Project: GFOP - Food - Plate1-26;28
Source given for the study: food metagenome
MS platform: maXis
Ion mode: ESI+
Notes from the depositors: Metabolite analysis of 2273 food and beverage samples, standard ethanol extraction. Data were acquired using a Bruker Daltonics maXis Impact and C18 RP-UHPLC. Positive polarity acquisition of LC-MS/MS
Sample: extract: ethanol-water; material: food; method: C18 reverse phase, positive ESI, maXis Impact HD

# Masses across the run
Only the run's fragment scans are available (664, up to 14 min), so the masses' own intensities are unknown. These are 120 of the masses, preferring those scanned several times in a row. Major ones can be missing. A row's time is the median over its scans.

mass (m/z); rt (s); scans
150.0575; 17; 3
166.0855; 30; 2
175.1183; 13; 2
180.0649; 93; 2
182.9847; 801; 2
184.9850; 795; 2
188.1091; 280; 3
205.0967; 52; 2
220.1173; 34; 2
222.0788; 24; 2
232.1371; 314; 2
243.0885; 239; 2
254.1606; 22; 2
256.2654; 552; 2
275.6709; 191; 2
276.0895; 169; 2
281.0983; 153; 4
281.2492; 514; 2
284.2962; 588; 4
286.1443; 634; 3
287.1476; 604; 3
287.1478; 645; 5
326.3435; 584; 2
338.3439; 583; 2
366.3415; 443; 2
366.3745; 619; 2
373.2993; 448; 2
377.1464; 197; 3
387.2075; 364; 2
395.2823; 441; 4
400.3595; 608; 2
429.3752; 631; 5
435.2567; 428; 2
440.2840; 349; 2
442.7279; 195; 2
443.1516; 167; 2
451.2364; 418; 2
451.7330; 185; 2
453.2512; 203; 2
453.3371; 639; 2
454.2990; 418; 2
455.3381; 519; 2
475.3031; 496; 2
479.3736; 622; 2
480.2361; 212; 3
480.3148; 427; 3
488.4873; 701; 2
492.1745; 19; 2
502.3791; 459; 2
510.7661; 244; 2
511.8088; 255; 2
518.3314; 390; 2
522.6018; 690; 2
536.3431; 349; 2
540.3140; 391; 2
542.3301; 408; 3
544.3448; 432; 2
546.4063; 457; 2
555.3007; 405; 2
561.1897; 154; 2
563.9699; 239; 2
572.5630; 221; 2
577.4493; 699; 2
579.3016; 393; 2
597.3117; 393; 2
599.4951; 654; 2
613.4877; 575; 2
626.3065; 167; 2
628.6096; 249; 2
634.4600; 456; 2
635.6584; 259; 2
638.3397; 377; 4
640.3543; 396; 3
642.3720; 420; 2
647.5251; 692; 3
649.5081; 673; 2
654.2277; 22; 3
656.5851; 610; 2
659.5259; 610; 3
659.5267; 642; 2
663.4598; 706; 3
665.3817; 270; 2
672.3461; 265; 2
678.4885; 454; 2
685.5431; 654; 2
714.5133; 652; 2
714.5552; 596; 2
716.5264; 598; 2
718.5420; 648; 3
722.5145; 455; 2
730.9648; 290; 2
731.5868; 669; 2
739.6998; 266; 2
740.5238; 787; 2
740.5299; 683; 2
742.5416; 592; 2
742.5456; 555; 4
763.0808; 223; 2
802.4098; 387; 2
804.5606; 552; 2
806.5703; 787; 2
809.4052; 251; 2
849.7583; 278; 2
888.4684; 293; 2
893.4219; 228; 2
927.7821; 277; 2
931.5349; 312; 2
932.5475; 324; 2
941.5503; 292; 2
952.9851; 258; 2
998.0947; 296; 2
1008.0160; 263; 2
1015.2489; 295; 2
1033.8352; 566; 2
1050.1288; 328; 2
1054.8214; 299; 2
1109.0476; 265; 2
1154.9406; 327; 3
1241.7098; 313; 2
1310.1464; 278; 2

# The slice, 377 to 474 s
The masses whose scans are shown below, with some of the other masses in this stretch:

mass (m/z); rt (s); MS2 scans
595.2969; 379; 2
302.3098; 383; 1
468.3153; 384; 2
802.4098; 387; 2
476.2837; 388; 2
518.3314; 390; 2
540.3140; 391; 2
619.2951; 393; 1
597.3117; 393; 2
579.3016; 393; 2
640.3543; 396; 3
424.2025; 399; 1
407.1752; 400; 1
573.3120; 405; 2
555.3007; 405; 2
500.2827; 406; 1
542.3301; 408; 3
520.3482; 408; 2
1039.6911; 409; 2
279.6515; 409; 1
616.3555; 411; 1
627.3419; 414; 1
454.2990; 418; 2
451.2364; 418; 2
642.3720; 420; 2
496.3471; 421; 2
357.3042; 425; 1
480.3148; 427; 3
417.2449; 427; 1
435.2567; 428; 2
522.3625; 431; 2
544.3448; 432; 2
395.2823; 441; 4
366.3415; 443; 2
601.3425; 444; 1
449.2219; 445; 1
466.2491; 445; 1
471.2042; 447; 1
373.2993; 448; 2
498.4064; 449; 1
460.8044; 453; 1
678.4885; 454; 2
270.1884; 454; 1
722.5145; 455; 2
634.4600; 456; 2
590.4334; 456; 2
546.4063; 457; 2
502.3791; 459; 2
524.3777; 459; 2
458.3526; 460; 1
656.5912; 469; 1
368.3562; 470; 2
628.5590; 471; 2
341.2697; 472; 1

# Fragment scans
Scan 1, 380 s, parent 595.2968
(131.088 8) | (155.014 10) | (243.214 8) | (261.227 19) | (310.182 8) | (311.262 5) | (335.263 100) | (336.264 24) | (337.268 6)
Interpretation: Ion formula C27H48O12P+; adduct and structure open.

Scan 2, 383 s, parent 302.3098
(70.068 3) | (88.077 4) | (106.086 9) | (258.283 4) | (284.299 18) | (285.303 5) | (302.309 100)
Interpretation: Ion formula C18H40NO2+; adduct and structure open.

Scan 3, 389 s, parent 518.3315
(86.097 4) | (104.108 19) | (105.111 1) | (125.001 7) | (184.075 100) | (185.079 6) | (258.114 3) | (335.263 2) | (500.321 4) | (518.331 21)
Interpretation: Ion C26H49NO7P+, likely [M+H]+ of C26H48NO7P; structure open. Class: Glycerophospholipids.
Annotated peaks:
184.075: C12H10NO+
125.001: C2H6O4P+
104.108: C5H14NO+

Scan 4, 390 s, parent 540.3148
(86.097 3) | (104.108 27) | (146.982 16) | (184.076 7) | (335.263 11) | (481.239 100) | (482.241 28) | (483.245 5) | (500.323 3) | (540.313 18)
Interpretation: Appears at about the same time as scan 3, and together they fit one molecule, C26H48NO7P, as [M+H]+ there and [M+Na]+ here. So this ion is probably C26H48NNaO7P+.

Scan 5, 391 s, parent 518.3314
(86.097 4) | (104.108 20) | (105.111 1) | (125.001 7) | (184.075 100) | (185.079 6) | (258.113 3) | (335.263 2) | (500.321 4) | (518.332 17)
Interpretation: Ion C26H49NO7P+, likely [M+H]+ of C26H48NO7P; structure open. Class: Glycerophospholipids.
Annotated peaks:
184.075: C12H10NO+
125.001: C2H6O4P+
104.108: C5H14NO+

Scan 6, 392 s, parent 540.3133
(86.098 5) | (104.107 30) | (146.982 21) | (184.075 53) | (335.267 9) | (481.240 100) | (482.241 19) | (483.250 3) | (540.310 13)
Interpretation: Appears at about the same time as scan 3, and the two masses fit one molecule, C26H48NO7P, as [M+H]+ there and [M+Na]+ here. That would make the ion C26H48NNaO7P+.

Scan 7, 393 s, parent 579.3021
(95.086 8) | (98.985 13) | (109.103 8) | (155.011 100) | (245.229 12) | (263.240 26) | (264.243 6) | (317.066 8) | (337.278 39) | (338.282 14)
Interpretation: Tentatively the lipid LPI 18:2 (C27H49O12P, [M+H-H2O]+).
Annotated peaks:
317.066: C16H13O7+
98.985: H4O4P+
95.086: C7H11+

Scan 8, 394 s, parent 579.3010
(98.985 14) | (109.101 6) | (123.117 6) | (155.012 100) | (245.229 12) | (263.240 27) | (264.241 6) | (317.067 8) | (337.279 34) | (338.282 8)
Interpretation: Tentatively the lipid LPI 18:2 (C27H49O12P, [M+H-H2O]+).
Annotated peaks:
317.067: C16H13O7+
245.229: C18H29+
123.117: C9H15+
109.101: C8H13+
98.985: H4O4P+

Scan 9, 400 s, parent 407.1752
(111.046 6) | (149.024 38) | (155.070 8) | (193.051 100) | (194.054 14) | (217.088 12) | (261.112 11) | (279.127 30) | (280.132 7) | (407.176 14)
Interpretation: Ion C21H27O8+, likely [M+H]+ of C21H26O8; structure open. Class: Carboxylic acids and derivatives.
Annotated peaks:
261.112: C15H17O4+
193.051: C10H9O4+
155.070: C8H11O3+
149.024: C8H5O3+
111.046: C6H7O2+
Chance of each structure for C21H26O8 [M+H]+:
CC1(C)COC(=O)CCCCC(=O)OCCOC(=O)c2ccccc2C(=O)OC1: 0.15
CC1(C)COC(=O)CCCCC(=O)OCCOC(=O)c2ccc(cc2)C(=O)OC1 (in silico): 0.05
not listed: 0.80

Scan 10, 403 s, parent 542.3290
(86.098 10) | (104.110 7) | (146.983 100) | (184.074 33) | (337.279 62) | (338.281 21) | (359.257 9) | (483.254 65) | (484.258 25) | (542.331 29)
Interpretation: Ion C26H50NNaO7P+, likely [M+Na]+ of C26H50NO7P; structure open. Class: Glycerophospholipids.
Annotated peaks:
86.098: C5H12N+

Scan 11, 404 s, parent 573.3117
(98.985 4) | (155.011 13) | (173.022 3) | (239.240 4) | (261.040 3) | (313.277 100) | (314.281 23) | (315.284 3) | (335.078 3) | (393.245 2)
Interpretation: Ion formula C25H50O12P+; adduct and structure open. Much of the strong signal is not assigned to this ion.

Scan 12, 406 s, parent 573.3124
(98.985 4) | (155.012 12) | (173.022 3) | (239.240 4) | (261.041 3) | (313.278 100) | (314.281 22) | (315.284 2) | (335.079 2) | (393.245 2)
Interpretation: Ion formula C25H50O12P+; adduct and structure open. Much of the strong signal is not assigned to this ion.

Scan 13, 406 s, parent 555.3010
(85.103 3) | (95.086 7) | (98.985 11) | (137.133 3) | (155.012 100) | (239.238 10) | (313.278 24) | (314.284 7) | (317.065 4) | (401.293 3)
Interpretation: Probably LPI 16:0, C25H49O12P, as [M+H-H2O]+.
Annotated peaks:
239.238: C16H31O+
98.985: H4O4P+
95.086: C7H11+

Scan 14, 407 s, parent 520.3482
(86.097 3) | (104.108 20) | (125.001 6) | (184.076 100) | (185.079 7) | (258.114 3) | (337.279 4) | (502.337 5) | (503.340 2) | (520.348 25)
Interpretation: Comes out with scan 10, and the two masses fit one molecule, C26H50NO7P, as [M+Na]+ there and [M+H]+ here. That would make the ion C26H51NO7P+.
Annotated peaks:
184.076: C12H10NO+
125.001: C2H6O4P+
104.108: C5H14NO+

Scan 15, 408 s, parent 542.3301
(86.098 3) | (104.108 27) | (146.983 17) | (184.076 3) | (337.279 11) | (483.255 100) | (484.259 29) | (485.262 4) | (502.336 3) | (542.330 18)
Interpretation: Tentatively the lipid LPC 20:5 (C28H48NO7P, [M+H]+). This scan alone may not settle the call.
Annotated peaks:
483.255: C25H40O7P+ (C3H9N lost)
146.983: C4H4O4P+
104.108: C5H14NO+

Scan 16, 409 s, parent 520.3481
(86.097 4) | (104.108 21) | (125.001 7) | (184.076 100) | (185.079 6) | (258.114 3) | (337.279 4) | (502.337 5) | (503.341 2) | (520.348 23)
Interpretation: Appears at about the same time as scan 10, and the two masses fit one molecule, C26H50NO7P, as [M+Na]+ there and [M+H]+ here. That would make the ion C26H51NO7P+.
Annotated peaks:
184.076: C12H10NO+
125.001: C2H6O4P+
104.108: C5H14NO+

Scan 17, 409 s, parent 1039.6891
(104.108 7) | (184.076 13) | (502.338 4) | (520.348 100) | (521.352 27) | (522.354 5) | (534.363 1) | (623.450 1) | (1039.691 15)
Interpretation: Elutes with scan 10, and the two masses fit one molecule, C26H50NO7P, as [M+Na]+ there and [2M+H]+ here. That would make the ion C52H101N2O14P2+.

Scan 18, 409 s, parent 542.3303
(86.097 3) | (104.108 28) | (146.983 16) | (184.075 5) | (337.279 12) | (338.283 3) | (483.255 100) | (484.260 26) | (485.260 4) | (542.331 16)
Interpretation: Tentatively the lipid LPC 20:5 (C28H48NO7P, [M+H]+). This scan alone may not settle the call.
Annotated peaks:
483.255: C25H40O7P+ (C3H9N lost)
146.983: C4H4O4P+
104.108: C5H14NO+

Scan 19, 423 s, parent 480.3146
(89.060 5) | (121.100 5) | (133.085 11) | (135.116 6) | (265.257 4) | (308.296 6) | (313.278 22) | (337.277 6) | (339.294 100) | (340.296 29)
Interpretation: Ion formula C23H47NO7P+; adduct and structure open. Much of the strong signal is not assigned to this ion.

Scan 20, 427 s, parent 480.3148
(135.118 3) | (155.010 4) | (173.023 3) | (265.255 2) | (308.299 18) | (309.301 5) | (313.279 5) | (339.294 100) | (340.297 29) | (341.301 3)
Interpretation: Ion formula C23H47NO7P+; adduct and structure open. Much of the strong signal is not assigned to this ion.

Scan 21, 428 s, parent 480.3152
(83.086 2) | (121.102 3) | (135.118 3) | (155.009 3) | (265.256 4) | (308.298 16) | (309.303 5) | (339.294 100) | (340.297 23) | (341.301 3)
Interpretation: Ion formula C23H47NO7P+; adduct and structure open. Much of the strong signal is not assigned to this ion.

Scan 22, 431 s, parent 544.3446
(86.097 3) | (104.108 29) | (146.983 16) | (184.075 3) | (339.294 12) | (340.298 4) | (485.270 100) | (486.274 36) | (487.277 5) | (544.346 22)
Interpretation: Ion formula C26H52NNaO7P+; adduct and structure open.

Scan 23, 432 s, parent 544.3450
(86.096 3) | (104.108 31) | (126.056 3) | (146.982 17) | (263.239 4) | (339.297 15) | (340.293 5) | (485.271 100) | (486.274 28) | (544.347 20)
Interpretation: Ion formula C26H52NNaO7P+; adduct and structure open.

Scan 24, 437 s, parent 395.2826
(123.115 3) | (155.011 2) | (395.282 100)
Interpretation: Tentative composition C23H39O5+. This scan alone may not settle the call.
Annotated peaks:
395.282: precursor
123.115: C9H15+

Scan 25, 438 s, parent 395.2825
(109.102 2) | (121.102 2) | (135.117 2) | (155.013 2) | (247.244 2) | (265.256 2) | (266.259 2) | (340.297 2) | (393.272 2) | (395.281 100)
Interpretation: Tentative composition C23H39O5+. This scan alone may not settle the call.
Annotated peaks:
395.281: precursor
247.244: C18H31+
135.117: C10H15+
121.102: C9H13+
109.102: C8H13+

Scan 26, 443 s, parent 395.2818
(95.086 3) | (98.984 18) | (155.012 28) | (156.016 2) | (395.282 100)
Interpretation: Tentative composition C23H39O5+. This scan alone may not settle the call.

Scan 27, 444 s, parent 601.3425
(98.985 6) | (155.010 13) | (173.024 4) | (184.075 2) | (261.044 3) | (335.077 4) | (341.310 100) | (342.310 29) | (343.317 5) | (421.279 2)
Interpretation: Ion formula C27H54O12P+; adduct and structure open.

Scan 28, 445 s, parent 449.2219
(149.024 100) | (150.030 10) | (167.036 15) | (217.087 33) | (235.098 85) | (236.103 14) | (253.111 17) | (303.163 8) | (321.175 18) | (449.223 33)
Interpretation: Tentative composition C24H33O8+.
Annotated peaks:
235.098: C13H15O4+
217.087: C13H13O3+
149.024: C8H5O3+

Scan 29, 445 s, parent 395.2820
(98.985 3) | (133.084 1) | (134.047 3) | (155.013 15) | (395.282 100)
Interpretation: Tentative composition C23H39O5+. This scan alone may not settle the call.

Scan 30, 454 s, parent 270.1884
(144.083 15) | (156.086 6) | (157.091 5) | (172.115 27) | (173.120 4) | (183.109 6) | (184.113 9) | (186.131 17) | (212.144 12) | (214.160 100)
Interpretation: Ion C18H24NO+, likely [M+H]+ of C18H23NO; structure open. This scan alone may not settle the call.
Annotated peaks:
214.160: C15H20N+ (C3H4O lost)
212.144: C15H18N+ (C3H6O lost)
184.113: C13H14N+ (C5H10O lost)

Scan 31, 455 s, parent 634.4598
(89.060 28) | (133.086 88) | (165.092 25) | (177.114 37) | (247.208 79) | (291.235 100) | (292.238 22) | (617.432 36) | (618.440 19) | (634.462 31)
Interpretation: Ion formula C33H64NO10+; adduct and structure open. Class: Phenol ethers.
Annotated peaks:
617.432: C33H61O10+ (NH3 lost)
165.092: C10H13O2+
133.086: C6H13O3+
89.060: C4H9O2+

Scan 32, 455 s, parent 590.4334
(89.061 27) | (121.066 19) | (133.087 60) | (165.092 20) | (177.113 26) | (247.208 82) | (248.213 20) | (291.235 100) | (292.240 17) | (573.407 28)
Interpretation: Tentatively CCCCCCCCCc1ccc(OCCOCCOCCOCCOCCOCCOCCOCCO)cc1 or a related isomer (C31H56O9, [M+NH4]+). Class: Benzene and substituted derivatives. This scan alone may not settle the call.
Annotated peaks:
291.235: C19H31O2+
247.208: C17H27O+
165.092: C10H13O2+
121.066: C8H9O+
Chance of each structure for C31H56O9 [M+NH4]+:
CCCCCCC(C)(C)c1ccc(OCCOCCOCCOCCOCCOCCOCCOCCO)cc1: 0.17
CCCCCCCCCc1ccc(OCCOCCOCCOCCOCCOCCOCCOCCO)cc1: 0.17
not listed: 0.66

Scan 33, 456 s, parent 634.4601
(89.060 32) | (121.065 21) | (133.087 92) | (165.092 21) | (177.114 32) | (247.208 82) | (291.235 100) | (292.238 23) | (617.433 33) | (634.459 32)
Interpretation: Ion formula C33H64NO10+; adduct and structure open. Class: Phenol ethers.
Annotated peaks:
247.208: C17H27O+
165.092: C10H13O2+
133.087: C6H13O3+
121.065: C8H9O+
89.060: C4H9O2+

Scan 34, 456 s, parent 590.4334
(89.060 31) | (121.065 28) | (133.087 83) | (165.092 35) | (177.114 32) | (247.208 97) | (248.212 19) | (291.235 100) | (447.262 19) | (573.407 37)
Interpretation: Ion formula C31H60NO9+; adduct and structure open. Class: Benzene and substituted derivatives.
Annotated peaks:
447.262: C22H39O9+
247.208: C17H27O+
165.092: C10H13O2+
121.065: C8H9O+

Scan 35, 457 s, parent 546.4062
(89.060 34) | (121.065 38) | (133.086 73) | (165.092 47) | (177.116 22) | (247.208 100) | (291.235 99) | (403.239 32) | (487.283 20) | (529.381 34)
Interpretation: Tentative composition C29H56NO8+. This scan alone may not settle the call.
Annotated peaks:
291.235: C19H31O2+
247.208: C17H27O+
165.092: C10H13O2+
121.065: C8H9O+

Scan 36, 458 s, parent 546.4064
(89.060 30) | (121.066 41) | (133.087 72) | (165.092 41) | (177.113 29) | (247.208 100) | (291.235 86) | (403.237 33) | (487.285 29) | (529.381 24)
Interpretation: Tentative composition C29H56NO8+. This scan alone may not settle the call.
Annotated peaks:
291.235: C19H31O2+
165.092: C10H13O2+
121.066: C8H9O+
Chance of each structure for C29H52O8 [M+NH4]+:
CCCCCCCCCc1ccc(OCCOCCOCCOCCOCCOCCOCCO)cc1: 0.13
CCCCCCC(C)(C)c1ccc(OCCOCCOCCOCCOCCOCCOCCO)cc1: 0.10
not listed: 0.77

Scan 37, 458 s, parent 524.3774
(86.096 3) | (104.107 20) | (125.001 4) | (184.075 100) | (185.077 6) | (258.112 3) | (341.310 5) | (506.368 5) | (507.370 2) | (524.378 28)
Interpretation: Tentative composition C26H55NO7P+. This scan alone may not settle the call.
Annotated peaks:
125.001: C2H6O4P+
104.107: C5H14NO+

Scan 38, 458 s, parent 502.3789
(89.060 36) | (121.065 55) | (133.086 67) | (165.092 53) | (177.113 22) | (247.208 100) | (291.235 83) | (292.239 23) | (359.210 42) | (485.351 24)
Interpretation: Tentatively CCCCCCCCCc1ccc(OCCOCCOCCOCCOCCOCCO)cc1 or a related isomer (C27H48O7, [M+NH4]+). Class: Benzene and substituted derivatives.
Annotated peaks:
485.351: C27H49O7+ (NH3 lost)
247.208: C17H27O+
165.092: C10H13O2+
121.065: C8H9O+
Chance of each structure for C27H48O7 [M+NH4]+:
CCCCCCCCCc1ccc(OCCOCCOCCOCCOCCOCCO)cc1: 0.37
CCCCCCC(C)(C)c1ccc(OCCOCCOCCOCCOCCOCCO)cc1: 0.29
CCC(C)CCC(CC)c1ccc(OCCOCCOCCOCCOCCOCCO)cc1: 0.04
not listed: 0.30

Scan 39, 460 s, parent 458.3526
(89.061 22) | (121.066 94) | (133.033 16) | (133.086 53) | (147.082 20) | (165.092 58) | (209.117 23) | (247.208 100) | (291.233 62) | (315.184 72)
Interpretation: Ion C25H48NO6+, likely [M+NH4]+ of C25H44O6; structure open. Class: Benzene and substituted derivatives.
Annotated peaks:
247.208: C17H27O+
209.117: C12H17O3+
165.092: C10H13O2+
121.066: C8H9O+
Chance of each structure for C25H44O6 [M+NH4]+:
CCCCCCC(C)(C)c1ccc(OCCOCCOCCOCCOCCO)cc1: 0.43
CCCCCCCCCc1ccc(OCCOCCOCCOCCOCCO)cc1: 0.11
CCCCCC(C)(CC)c1ccc(OCCOCCOCCOCCOCCO)cc1: 0.04
CCC(C)CCC(CC)c1ccc(OCCOCCOCCOCCOCCO)cc1: 0.04
not listed: 0.38

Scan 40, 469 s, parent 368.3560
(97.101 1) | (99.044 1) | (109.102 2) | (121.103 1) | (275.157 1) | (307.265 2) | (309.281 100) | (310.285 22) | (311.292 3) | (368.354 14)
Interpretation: Tentatively the lipid FA 18:1 ester of choline (C23H46NO2, [M]+).
Annotated peaks:
368.354: precursor
309.281: C20H37O2+ (C3H9N lost)

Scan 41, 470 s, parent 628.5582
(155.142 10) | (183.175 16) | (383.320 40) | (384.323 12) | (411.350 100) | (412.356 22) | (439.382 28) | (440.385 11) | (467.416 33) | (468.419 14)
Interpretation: Ion C37H74NO6+, likely [M+NH4]+ of C37H70O6; structure open. Class: Glycerolipids.
Annotated peaks:
439.382: C27H51O4+
411.350: C25H47O4+
183.175: C12H23O+
155.142: C10H19O+

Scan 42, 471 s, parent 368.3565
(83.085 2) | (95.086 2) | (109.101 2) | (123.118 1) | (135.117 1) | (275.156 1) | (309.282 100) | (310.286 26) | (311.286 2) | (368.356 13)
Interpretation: Ion C23H46NO2+, likely [M]+ of C23H46NO2; structure open. Much of the strong signal is not assigned to this ion.

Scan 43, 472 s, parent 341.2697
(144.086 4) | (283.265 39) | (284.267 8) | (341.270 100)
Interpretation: Tentative composition C20H37O4+.
Annotated peaks:
341.270: precursor
283.265: C18H35O2+ (C2H2O2 lost)

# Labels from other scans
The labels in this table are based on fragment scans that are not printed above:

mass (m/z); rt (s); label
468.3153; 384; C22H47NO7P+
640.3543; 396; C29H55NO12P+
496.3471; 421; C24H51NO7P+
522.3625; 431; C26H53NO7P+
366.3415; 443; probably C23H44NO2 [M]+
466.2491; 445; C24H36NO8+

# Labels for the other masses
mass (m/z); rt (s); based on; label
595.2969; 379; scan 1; probably C27H48O12P+
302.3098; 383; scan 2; probably C18H40NO2+
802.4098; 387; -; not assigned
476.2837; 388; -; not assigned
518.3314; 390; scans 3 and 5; probably C26H48NO7P [M+H]+
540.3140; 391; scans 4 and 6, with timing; probably [M+Na]+ of the molecule that gives 518.3314 (C26H48NO7P)
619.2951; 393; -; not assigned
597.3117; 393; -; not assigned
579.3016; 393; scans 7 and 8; tentatively LPI 18:2, C27H49O12P [M+H-H2O]+
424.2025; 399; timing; probably [M+NH4]+ of the molecule that gives 407.1752 (C21H26O8)
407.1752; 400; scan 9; probably C21H26O8 [M+H]+
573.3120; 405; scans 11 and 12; probably C25H50O12P+ (the spectrum may be mixed)
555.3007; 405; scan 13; likely LPI 16:0, C25H49O12P [M+H-H2O]+
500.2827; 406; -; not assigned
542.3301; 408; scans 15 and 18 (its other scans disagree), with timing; tentatively LPC 20:5, C28H48NO7P [M+H]+, though it may just be [M+Na]+ of the molecule that gives 520.3482 (C26H50NO7P)
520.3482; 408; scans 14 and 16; probably C26H50NO7P [M+H]+
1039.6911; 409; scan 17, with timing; probably [2M+H]+ of the molecule that gives 520.3482 (C26H50NO7P)
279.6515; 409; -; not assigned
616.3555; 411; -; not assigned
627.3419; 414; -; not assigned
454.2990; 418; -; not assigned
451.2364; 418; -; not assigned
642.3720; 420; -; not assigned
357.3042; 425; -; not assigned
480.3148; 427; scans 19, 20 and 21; probably C23H47NO7P+ (the spectrum may be mixed)
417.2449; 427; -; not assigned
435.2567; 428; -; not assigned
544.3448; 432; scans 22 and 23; probably C26H52NNaO7P+
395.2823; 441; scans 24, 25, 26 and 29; tentatively C23H39O5+
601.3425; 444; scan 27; probably C27H54O12P+
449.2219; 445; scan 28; tentatively C24H33O8+
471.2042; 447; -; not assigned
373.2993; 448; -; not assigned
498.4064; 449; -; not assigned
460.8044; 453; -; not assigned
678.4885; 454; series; likely an ethoxylated polymer, in a series with steps of C2H4O
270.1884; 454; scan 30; probably C18H23NO [M+H]+
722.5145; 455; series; likely an ethoxylated polymer, in a series with steps of C2H4O
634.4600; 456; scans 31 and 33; C33H64NO10+, in a PEG-type series, so probably a contaminant
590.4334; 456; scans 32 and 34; tentatively CCCCCCCCCc1ccc(OCCOCCOCCOCCOCCOCCOCCOCCO)cc1 or an isomer, C31H56O9 [M+NH4]+, usually a lab contaminant
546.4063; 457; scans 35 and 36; tentatively C29H56NO8+, in a PEG-type series, so probably a contaminant
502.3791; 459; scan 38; tentatively CCCCCCCCCc1ccc(OCCOCCOCCOCCOCCOCCO)cc1 or an isomer, C27H48O7 [M+NH4]+, usually a lab contaminant
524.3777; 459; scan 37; tentatively C26H55NO7P+
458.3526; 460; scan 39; probably C25H44O6 [M+NH4]+, in a PEG-type series, so probably a contaminant
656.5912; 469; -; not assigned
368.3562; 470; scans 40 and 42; tentatively FA 18:1 ester of choline, C23H46NO2 [M]+
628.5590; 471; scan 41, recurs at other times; probably C37H70O6 [M+NH4]+ (perhaps background, or a peak's tail)
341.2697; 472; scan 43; tentatively C20H37O4+

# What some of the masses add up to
- At 390 s, 2 masses probably come from one molecule, C26H48NO7P: 518.3314 [M+H]+ and 540.3140 [M+Na]+.
- At 400 s, 2 masses probably come from one molecule, C21H26O8: 407.1752 [M+H]+ and 424.2025 [M+NH4]+.
- At 408 s, 2 masses probably come from one molecule, C26H50NO7P: 520.3482 [M+H]+ and 1039.6911 [2M+H]+.